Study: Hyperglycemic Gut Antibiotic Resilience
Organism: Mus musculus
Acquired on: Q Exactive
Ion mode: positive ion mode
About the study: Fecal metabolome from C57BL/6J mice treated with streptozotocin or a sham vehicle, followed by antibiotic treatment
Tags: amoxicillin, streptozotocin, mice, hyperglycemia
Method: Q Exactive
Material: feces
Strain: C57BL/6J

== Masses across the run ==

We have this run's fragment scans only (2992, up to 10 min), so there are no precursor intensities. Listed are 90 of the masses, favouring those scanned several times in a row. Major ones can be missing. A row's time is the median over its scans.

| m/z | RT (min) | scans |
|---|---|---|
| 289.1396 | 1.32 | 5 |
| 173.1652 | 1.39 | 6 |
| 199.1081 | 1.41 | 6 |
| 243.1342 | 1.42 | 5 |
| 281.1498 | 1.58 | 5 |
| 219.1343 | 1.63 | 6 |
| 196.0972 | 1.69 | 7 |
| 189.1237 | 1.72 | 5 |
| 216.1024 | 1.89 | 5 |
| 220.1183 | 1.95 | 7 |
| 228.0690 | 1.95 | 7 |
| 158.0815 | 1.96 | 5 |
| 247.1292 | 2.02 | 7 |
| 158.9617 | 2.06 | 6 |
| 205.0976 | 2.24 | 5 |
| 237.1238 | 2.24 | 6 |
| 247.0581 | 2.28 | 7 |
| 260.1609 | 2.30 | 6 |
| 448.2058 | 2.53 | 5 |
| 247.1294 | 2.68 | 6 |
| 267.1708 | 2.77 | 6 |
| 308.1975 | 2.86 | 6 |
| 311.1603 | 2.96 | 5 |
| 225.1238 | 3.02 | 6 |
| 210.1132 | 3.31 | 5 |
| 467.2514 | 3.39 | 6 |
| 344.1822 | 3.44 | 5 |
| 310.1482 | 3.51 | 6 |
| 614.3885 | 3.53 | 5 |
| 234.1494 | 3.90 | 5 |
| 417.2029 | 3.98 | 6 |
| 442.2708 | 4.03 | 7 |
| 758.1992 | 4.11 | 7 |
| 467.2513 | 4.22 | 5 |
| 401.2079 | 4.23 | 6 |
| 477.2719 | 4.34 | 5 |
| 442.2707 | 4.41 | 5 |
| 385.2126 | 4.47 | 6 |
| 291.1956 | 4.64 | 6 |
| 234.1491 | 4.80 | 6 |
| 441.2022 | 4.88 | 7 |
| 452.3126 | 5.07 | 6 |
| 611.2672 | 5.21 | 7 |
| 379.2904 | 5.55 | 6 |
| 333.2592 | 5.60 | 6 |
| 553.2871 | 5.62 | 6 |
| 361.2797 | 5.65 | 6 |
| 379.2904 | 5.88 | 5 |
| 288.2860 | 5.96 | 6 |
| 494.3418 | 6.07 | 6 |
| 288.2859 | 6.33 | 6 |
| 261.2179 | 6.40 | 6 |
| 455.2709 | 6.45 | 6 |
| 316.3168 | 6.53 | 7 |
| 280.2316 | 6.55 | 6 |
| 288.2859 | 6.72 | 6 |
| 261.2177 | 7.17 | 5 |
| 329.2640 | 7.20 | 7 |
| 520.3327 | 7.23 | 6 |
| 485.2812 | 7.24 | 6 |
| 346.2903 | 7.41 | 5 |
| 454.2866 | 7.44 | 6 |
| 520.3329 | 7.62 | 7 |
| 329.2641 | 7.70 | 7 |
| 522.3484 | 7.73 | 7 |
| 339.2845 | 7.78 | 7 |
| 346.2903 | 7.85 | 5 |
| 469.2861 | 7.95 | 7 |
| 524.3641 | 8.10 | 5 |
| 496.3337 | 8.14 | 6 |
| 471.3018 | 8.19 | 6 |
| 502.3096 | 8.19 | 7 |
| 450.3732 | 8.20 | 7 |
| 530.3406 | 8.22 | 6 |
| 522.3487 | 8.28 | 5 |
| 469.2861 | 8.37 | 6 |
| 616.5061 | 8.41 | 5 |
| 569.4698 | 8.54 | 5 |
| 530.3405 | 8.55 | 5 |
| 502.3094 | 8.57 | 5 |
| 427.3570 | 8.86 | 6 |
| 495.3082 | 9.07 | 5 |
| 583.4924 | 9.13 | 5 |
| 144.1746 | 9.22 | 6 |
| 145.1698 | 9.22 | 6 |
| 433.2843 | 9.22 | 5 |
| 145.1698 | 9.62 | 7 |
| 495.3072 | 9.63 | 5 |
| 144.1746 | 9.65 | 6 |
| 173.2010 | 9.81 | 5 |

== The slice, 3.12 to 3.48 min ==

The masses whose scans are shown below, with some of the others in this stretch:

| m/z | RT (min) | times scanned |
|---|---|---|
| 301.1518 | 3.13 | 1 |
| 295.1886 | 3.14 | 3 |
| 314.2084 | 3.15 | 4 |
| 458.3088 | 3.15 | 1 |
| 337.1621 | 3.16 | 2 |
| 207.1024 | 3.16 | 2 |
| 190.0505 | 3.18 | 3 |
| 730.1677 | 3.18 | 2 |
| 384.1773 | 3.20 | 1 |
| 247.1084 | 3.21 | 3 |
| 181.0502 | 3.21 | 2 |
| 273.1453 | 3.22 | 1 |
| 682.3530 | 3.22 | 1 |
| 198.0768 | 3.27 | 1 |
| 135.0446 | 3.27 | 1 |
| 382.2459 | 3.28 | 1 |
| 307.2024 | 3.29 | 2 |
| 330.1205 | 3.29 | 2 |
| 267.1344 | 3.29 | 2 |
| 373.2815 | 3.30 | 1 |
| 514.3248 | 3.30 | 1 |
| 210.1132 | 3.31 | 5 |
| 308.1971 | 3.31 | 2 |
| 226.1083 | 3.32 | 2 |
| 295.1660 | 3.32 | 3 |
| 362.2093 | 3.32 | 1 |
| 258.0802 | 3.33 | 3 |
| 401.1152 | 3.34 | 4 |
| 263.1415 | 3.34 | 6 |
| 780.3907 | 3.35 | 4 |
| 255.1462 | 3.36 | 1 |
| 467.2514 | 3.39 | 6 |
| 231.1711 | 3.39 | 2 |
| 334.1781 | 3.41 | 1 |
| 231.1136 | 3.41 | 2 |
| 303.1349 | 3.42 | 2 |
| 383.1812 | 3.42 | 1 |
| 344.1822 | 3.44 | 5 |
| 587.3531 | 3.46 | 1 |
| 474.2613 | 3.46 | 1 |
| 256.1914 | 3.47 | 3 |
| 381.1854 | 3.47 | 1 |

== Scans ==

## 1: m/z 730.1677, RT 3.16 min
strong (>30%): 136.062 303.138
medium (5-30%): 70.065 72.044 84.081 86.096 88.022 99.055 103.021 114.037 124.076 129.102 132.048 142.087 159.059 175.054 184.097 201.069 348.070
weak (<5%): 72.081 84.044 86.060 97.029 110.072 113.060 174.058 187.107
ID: [M+H]+ of C23H37N7O14P2S, probably 3'-dephospho-acetyl-coenzyme A, CC(=O)SCCNC(=O)CCNC(=O)C(O)C(C)(C)COP(=O)(O)OP(=O)(O)OCC1OC(n2cnc3c(N)ncnc32)C(O)C1O.
Ranked candidates for C23H37N7O14P2S [M+H]+:
3'-dephospho-acetyl-coenzyme A, CC(=O)SCCNC(=O)CCNC(=O)C(O)C(C)(C)COP(=O)(O)OP(=O)(O)OCC1OC(n2cnc3c(N)ncnc32)C(O)C1O (0.73)
something else (0.27)
Assigned peaks:
70.065 = C4H8N+
72.044 = C3H6NO+
84.044 = C4H6NO+
84.081 = C5H10N+
86.096 = C5H12N+
88.022 = C3H6NS+
99.055 = C4H7N2O+
103.021 = C4H7OS+ from *CCSC(C)=O
114.037 = C5H8NS+
124.076 = C7H10NO+
129.102 = C6H13N2O+
132.048 = C5H10NOS+
136.062 = C5H6N5+ protonated adenine
142.087 = C7H12NO2+
159.059 = C6H11N2OS+

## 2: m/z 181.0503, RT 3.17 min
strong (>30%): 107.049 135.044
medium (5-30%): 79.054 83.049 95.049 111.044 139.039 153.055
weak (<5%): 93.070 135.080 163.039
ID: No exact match. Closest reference: 3,4-dihydroxyphenylglycol, OCC(O)c1ccc(O)c(O)c1 ([M+H-H2O]+ 153.0546), shifted by +27.9949 (+CO). Ion formula C9H9O4+. The formula is firmer than the structure.
Assigned peaks:
79.054 = C6H7+
83.049 = C5H7O+
93.070 = C7H9+
95.049 = C6H7O+
107.049 = C7H7O+
111.044 = C6H7O2+
135.044 = C8H7O2+
139.039 = C7H7O3+
153.055 = C8H9O3+
163.039 = C9H7O3+

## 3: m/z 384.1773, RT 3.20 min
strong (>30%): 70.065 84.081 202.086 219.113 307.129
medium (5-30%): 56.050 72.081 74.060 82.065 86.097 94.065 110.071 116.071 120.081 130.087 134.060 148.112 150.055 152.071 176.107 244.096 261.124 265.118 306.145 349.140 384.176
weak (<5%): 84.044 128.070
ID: Tentative composition C17H26N3O7+.
Assigned peaks:
56.050 = C3H6N+
70.065 = C4H8N+
72.081 = C4H10N+
74.060 = C3H8NO+
82.065 = C5H8N+
84.044 = C4H6NO+
84.081 = C5H10N+
86.097 = C5H12N+
94.065 = C6H8N+
110.071 = C5H8N3+
116.071 = C5H10NO2+
120.081 = C8H10N+
128.070 = C6H10NO2+
130.087 = C6H12NO2+
134.060 = C8H8NO+
148.112 = C10H14N+
150.055 = C8H8NO2+
152.071 = C8H10NO2+
176.107 = C11H14NO+
202.086 = C12H12NO2+
219.113 = C12H15N2O2+
244.096 = C14H14NO3+
261.124 = C14H17N2O3+
265.118 = C13H17N2O4+
306.145 = C15H20N3O4+
307.129 = C15H19N2O5+
349.140 = C17H21N2O6+
384.176 = C17H26N3O7+ precursor

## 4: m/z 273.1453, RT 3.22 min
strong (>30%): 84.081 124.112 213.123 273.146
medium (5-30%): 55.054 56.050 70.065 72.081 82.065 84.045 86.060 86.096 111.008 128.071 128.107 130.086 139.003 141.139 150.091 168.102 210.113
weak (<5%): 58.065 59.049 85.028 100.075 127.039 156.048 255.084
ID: Tentative composition C12H21N2O5+.
Assigned peaks:
55.054 = C4H7+
56.050 = C3H6N+
70.065 = C4H8N+
72.081 = C4H10N+
82.065 = C5H8N+
84.045 = C4H6NO+
84.081 = C5H10N+
86.060 = C4H8NO+
86.096 = C5H12N+
111.008 = C5H3O3+
124.112 = C8H14N+
128.071 = C6H10NO2+
128.107 = C7H14NO+
130.086 = C6H12NO2+
141.139 = C8H17N2+
150.091 = C9H12NO+
168.102 = C9H14NO2+
210.113 = C11H16NO3+
213.123 = C10H17N2O3+
273.146 = C12H21N2O5+ precursor

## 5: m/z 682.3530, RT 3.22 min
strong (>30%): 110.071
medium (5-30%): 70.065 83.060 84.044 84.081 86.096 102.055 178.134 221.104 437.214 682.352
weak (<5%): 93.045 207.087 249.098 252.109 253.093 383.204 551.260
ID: C29H48N9O10+; most likely C29H47N9O10 as [M+H]+. No structure assigned.
Assigned peaks:
70.065 = C4H8N+
83.060 = C4H7N2+
84.044 = C4H6NO+
84.081 = C5H10N+
86.096 = C5H12N+
93.045 = C5H5N2+
102.055 = C4H8NO2+
110.071 = C5H8N3+
178.134 = C10H16N3+
221.104 = C10H13N4O2+
682.352 = C29H48N9O10+ precursor

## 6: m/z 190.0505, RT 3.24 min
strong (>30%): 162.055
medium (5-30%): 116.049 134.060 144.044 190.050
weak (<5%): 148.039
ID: Composition C10H8NO3+; not identified further.
Assigned peaks:
116.049 = C8H6N+
134.060 = C8H8NO+
144.044 = C9H6NO+
162.055 = C9H8NO2+
190.050 = C10H8NO3+ precursor

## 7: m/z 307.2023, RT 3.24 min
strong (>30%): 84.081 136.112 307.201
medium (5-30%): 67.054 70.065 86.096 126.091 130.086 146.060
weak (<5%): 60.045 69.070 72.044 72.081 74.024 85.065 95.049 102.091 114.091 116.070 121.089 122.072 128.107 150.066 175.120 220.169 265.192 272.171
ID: Tentative composition C17H27N2O3+. The call may need more than this one scan.
Assigned peaks:
60.045 = C2H6NO+
67.054 = C5H7+
69.070 = C5H9+
70.065 = C4H8N+
72.044 = C3H6NO+
72.081 = C4H10N+
84.081 = C5H10N+
85.065 = C5H9O+
86.096 = C5H12N+
102.091 = C5H12NO+
114.091 = C6H12NO+
126.091 = C7H12NO+
130.086 = C6H12NO2+
136.112 = C9H14N+
146.060 = C9H8NO+
220.169 = C14H22NO+
265.192 = C15H25N2O2+
307.201 = C17H27N2O3+ precursor

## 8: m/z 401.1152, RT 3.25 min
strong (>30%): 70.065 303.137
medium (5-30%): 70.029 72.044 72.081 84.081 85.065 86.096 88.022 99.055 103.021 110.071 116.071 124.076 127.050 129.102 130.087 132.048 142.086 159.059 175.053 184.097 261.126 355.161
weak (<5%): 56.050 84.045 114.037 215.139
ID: [M+H]+ of C13H25N2O8PS; best candidate, uncertain: S-acetylphosphopantotheine, CC(=O)SCCNC(=O)CCNC(=O)C(O)C(C)(C)COP(=O)(O)O.
Ranked candidates for C13H25N2O8PS [M+H]+:
S-acetylphosphopantotheine, CC(=O)SCCNC(=O)CCNC(=O)C(O)C(C)(C)COP(=O)(O)O (0.57)
something else (0.43)
Assigned peaks:
56.050 = C3H6N+
70.029 = C3H4NO+
70.065 = C4H8N+
72.044 = C3H6NO+
72.081 = C4H10N+
84.045 = C4H6NO+
84.081 = C5H10N+
85.065 = C5H9O+
86.096 = C5H12N+
88.022 = C3H6NS+
99.055 = C4H7N2O+
103.021 = C4H7OS+
114.037 = C5H8NS+
116.071 = C5H10NO2+
124.076 = C7H10NO+
127.050 = C5H7N2O2+
129.102 = C6H13N2O+
130.087 = C6H12NO2+
132.048 = C5H10NOS+
142.086 = C7H12NO2+
159.059 = C6H11N2OS+
175.053 = C6H11N2O2S+
184.097 = C9H14NO3+
215.139 = C10H19N2O3+
303.137 = C13H23N2O4S+

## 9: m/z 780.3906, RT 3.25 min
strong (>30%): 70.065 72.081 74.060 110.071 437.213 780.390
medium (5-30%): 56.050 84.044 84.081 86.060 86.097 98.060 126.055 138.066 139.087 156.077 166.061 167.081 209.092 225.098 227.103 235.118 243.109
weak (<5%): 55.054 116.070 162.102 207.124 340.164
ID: Tentative composition C34H54N9O12+.
Ranked candidates for C34H53N9O12 [M+H]+:
CC(=O)NC(C(=O)NC(C(=O)NC(C(=O)N1CCCC1C(=O)N1CCCC1C(=O)NC(Cc1cnc[nH]1)C(=O)NC(CO)C(=O)O)C(C)C)C(C)O)C(C)O (in silico) (0.14)
something else (0.86)
Assigned peaks:
55.054 = C4H7+
56.050 = C3H6N+
70.065 = C4H8N+
72.081 = C4H10N+
74.060 = C3H8NO+
84.044 = C4H6NO+
84.081 = C5H10N+
86.060 = C4H8NO+
86.097 = C5H12N+
98.060 = C5H8NO+
110.071 = C5H8N3+
116.070 = C5H10NO2+
126.055 = C6H8NO2+
138.066 = C6H8N3O+
139.087 = C7H11N2O+
156.077 = C6H10N3O2+
162.102 = C9H12N3+
166.061 = C7H8N3O2+
167.081 = C8H11N2O2+
207.124 = C10H15N4O+
209.092 = C10H13N2O3+
225.098 = C9H13N4O3+
227.103 = C10H15N2O4+
243.109 = C9H15N4O4+
780.390 = C34H54N9O12+ precursor

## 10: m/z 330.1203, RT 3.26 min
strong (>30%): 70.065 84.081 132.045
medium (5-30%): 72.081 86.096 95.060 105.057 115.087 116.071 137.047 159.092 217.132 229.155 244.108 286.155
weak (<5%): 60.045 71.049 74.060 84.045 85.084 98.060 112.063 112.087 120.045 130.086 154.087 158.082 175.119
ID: C15H16N5O4+; most likely C15H15N5O4 as [M+H]+. No structure assigned.
Assigned peaks:
60.045 = C2H6NO+
70.065 = C4H8N+
72.081 = C4H10N+
74.060 = C3H8NO+
84.045 = C4H6NO+
84.081 = C5H10N+
95.060 = C5H7N2+
98.060 = C5H8NO+
105.057 = C7H7N+•
112.087 = C5H10N3+
115.087 = C5H11N2O+
116.071 = C5H10NO2+
120.045 = C7H6NO+
132.045 = C8H6NO+
137.047 = C7H7NO2+•
159.092 = C10H11N2+
244.108 = C13H14N3O2+

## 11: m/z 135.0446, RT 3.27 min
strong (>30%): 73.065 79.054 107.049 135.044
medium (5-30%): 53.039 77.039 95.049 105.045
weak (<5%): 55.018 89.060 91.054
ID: Composition C8H7O2+; not identified further.
Assigned peaks:
53.039 = C4H5+
77.039 = C6H5+
79.054 = C6H7+
107.049 = C7H7O+
135.044 = C8H7O2+ precursor

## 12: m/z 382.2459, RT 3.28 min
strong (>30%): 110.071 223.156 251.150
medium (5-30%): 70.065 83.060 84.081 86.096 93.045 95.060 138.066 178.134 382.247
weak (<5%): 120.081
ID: C18H32N5O4+; most likely C18H31N5O4 as [M+H]+. No structure assigned.
Ranked candidates for C18H31N5O4 [M+H]+:
CC(C)CC(N)C(=O)NC(Cc1cnc[nH]1)C(=O)NC(CC(C)C)C(=O)O (0.15)
CCC(C)C(NC(=O)C(Cc1cnc[nH]1)NC(=O)C(N)CC(C)C)C(=O)O (0.09)
CCC(C)C(N)C(=O)NC(Cc1cnc[nH]1)C(=O)NC(CC(C)C)C(=O)O (0.05)
CCC(C)C(N)C(=O)NC(Cc1cnc[nH]1)C(=O)NC(C(=O)O)C(C)CC (0.04)
something else (0.67)
Assigned peaks:
70.065 = C4H8N+
83.060 = C4H7N2+
84.081 = C5H10N+
86.096 = C5H12N+
93.045 = C5H5N2+
95.060 = C5H7N2+
110.071 = C5H8N3+
138.066 = C6H8N3O+
178.134 = C10H16N3+
223.156 = C11H19N4O+
251.150 = C12H19N4O2+
382.247 = C18H32N5O4+ precursor

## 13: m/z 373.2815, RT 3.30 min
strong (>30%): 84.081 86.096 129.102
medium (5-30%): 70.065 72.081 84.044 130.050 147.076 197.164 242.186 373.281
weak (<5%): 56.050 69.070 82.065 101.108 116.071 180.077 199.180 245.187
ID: [M+H]+ of C18H36N4O4; a weak lead is Lys-Ile-Leu, CCC(C)C(NC(=O)C(N)CCCCN)C(=O)NC(CC(C)C)C(=O)O or something close to it. Class: Polypeptides.
Assigned peaks:
56.050 = C3H6N+
70.065 = C4H8N+
72.081 = C4H10N+
84.044 = C4H6NO+
84.081 = C5H10N+
86.096 = C5H12N+
129.102 = C6H13N2O+
130.050 = C5H8NO3+
147.076 = C5H11N2O3+
180.077 = C8H10N3O2+
197.164 = C11H21N2O+
199.180 = C11H23N2O+
242.186 = C12H24N3O2+
373.281 = C18H37N4O4+ precursor

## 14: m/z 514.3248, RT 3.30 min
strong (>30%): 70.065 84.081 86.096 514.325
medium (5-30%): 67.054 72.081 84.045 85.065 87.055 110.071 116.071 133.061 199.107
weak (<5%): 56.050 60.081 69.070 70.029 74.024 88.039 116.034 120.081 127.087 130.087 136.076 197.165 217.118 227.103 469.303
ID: Formula candidates: C24H44N5O7+, score 0.56. If right, neutral C24H43N5O7, [M+H]+. Under C24H44N5O7+: fragment formulas: 469.303 C23H41N4O6+, 227.103 C10H15N2O4+, 217.118 C9H17N2O4+, 199.107 C9H15N2O3+, 197.165 C11H21N2O+, 136.076 C8H10NO+, 133.061 C4H9N2O3+, 130.087 C6H12NO2+, 127.087 C6H11N2O+, 120.081 C8H10N+, 116.071 C5H10NO2+, 116.034 C4H6NO3+, 110.071 C5H8N3+, 88.039 C3H6NO2+, 87.055 C3H7N2O+, 86.096 C5H12N+, 85.065 C5H9O+, 84.081 C5H10N+, 84.045 C4H6NO+, 74.024 C2H4NO2+, 72.081 C4H10N+, 70.065 C4H8N+, 70.029 C3H4NO+, 69.070 C5H9+, 67.054 C5H7+, 60.081 C3H10N+, 56.050 C3H6N+.

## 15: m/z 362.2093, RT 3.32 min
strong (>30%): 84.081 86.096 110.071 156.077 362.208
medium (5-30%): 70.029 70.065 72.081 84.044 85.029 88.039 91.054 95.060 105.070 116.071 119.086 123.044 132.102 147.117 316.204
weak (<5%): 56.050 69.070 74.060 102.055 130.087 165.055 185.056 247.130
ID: Small ions: 156.077 C6H10N3O2+, 147.117 C11H15+, 130.087 C6H12NO2+, 123.044 C7H7O2+, 119.086 C9H11+, 116.071 C5H10NO2+, 110.071 C5H8N3+, 105.070 C8H9+, 102.055 C4H8NO2+, 95.060 C5H7N2+, 91.054 C7H7+, 88.039 C3H6NO2+, 86.096 C5H12N+, 85.029 C4H5O2+, 84.081 C5H10N+, 84.044 C4H6NO+, 74.060 C3H8NO+, 72.081 C4H10N+, 70.065 C4H8N+, 70.029 C3H4NO+, 69.070 C5H9+, 56.050 C3H6N+. Formula candidates: C19H28N3O4+, score 0.37.

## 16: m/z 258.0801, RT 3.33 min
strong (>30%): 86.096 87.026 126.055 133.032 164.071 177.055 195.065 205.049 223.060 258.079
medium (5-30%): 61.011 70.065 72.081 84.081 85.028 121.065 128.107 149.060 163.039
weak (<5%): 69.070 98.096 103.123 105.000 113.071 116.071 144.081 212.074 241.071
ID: C11H16NO4S+; most likely C11H15NO4S as [M+H]+. No structure assigned. Class: Carboxylic acids and derivatives. A better scan would help confirm this.
Ranked candidates for C11H15NO4S [M+H]+:
CSCCC(C(=O)O)n1ccc(=O)c(O)c1C (0.16)
CSCCC(C(=O)O)n1c(C)cc(O)cc1=O (0.07)
CSCCC(Nc1cc(O)cc(O)c1)C(=O)O (in silico) (0.03)
something else (0.74)
Assigned peaks:
61.011 = C2H5S+
69.070 = C5H9+
70.065 = C4H8N+
72.081 = C4H10N+
84.081 = C5H10N+
85.028 = C4H5O2+
86.096 = C5H12N+
87.026 = C4H7S+
98.096 = C6H12N+
105.000 = C3H5O2S+
116.071 = C5H10NO2+
121.065 = C8H9O+
126.055 = C6H8NO2+
128.107 = C7H14NO+
133.032 = C5H9O2S+
144.081 = C10H10N+
149.060 = C9H9O2+
163.039 = C9H7O3+
164.071 = C9H10NO2+
177.055 = C10H9O3+
195.065 = C10H11O4+
212.074 = C10H14NO2S+
258.079 = C11H16NO4S+ precursor

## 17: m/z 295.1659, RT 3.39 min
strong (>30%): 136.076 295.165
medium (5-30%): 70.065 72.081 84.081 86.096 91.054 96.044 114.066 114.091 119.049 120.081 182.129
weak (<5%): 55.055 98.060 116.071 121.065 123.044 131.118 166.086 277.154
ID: C15H23N2O4+; most likely C15H22N2O4 as [M+H]+. No structure assigned. Class: Carboxylic acids and derivatives.
Ranked candidates for C15H22N2O4 [M+H]+:
H-Tyr-Leu-OH, CC(C)CC(NC(=O)C(N)Cc1ccc(O)cc1)C(=O)O (0.11)
H-Tyr-Ile-OH, CCC(C)C(NC(=O)C(N)Cc1ccc(O)cc1)C(=O)O (0.07)
something else (0.82)
Assigned peaks:
70.065 = C4H8N+
72.081 = C4H10N+
84.081 = C5H10N+
86.096 = C5H12N+
91.054 = C7H7+
96.044 = C5H6NO+
114.091 = C6H12NO+
116.071 = C5H10NO2+
119.049 = C8H7O+
120.081 = C8H10N+
131.118 = C6H15N2O+
136.076 = C8H10NO+
295.165 = C15H23N2O4+ precursor

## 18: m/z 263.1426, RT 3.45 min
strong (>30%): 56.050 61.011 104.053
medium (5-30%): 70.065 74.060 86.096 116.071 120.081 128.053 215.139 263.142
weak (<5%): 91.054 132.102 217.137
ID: C11H23N2O3S+; most likely C11H22N2O3S as [M+H]+. No structure assigned. Class: Carboxylic acids and derivatives.
Assigned peaks:
56.050 = C3H6N+
61.011 = C2H5S+
70.065 = C4H8N+
74.060 = C3H8NO+
86.096 = C5H12N+
91.054 = C7H7+
104.053 = C4H10NS+
116.071 = C5H10NO2+
120.081 = C8H10N+
128.053 = C6H10NS+
215.139 = C10H19N2O3+
263.142 = C11H23N2O3S+ precursor

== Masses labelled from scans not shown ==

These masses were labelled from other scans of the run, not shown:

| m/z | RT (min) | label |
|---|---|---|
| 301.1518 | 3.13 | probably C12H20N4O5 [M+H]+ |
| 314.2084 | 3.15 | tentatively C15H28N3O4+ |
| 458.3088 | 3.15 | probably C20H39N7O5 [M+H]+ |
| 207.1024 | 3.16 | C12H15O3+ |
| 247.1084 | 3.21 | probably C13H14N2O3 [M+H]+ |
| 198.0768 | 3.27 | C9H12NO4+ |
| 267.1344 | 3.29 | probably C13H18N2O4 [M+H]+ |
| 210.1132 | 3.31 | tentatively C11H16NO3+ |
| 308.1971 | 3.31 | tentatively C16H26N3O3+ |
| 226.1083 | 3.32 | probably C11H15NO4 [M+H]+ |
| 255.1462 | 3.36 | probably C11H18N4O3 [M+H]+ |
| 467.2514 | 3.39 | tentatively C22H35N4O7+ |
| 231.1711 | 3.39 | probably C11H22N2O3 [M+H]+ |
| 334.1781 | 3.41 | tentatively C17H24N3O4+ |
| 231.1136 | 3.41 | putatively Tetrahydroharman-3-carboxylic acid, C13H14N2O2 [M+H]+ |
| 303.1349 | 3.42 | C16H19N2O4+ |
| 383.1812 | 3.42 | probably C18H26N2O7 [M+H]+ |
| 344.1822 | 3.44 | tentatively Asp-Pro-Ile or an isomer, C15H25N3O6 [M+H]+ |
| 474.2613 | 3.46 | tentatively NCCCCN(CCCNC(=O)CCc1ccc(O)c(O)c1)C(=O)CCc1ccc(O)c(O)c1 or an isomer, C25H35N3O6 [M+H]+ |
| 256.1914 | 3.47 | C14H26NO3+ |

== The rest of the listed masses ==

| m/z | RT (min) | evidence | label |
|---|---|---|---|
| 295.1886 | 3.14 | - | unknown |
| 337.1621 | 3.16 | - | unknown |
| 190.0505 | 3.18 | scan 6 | C10H8NO3+ |
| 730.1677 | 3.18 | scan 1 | likely 3'-dephospho-acetyl-coenzyme A, C23H37N7O14P2S [M+H]+ |
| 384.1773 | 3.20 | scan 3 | tentatively C17H26N3O7+ |
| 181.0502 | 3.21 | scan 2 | C9H9O4+ |
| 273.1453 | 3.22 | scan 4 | tentatively C12H21N2O5+ |
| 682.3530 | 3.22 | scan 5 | probably C29H47N9O10 [M+H]+ |
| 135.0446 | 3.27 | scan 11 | C8H7O2+ |
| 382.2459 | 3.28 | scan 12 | probably C18H31N5O4 [M+H]+ |
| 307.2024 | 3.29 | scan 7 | tentatively C17H27N2O3+ |
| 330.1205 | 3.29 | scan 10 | probably C15H15N5O4 [M+H]+ |
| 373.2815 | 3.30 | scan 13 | tentatively Lys-Ile-Leu or an isomer, C18H36N4O4 [M+H]+ |
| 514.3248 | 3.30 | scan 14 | unknown |
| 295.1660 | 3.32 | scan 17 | probably C15H22N2O4 [M+H]+ |
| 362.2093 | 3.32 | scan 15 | unknown |
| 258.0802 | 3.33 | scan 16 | probably C11H15NO4S [M+H]+ |
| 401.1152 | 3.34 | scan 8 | tentatively S-acetylphosphopantotheine, C13H25N2O8PS [M+H]+ |
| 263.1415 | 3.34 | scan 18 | probably C11H22N2O3S [M+H]+ |
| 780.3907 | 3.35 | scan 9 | tentatively C34H54N9O12+ |
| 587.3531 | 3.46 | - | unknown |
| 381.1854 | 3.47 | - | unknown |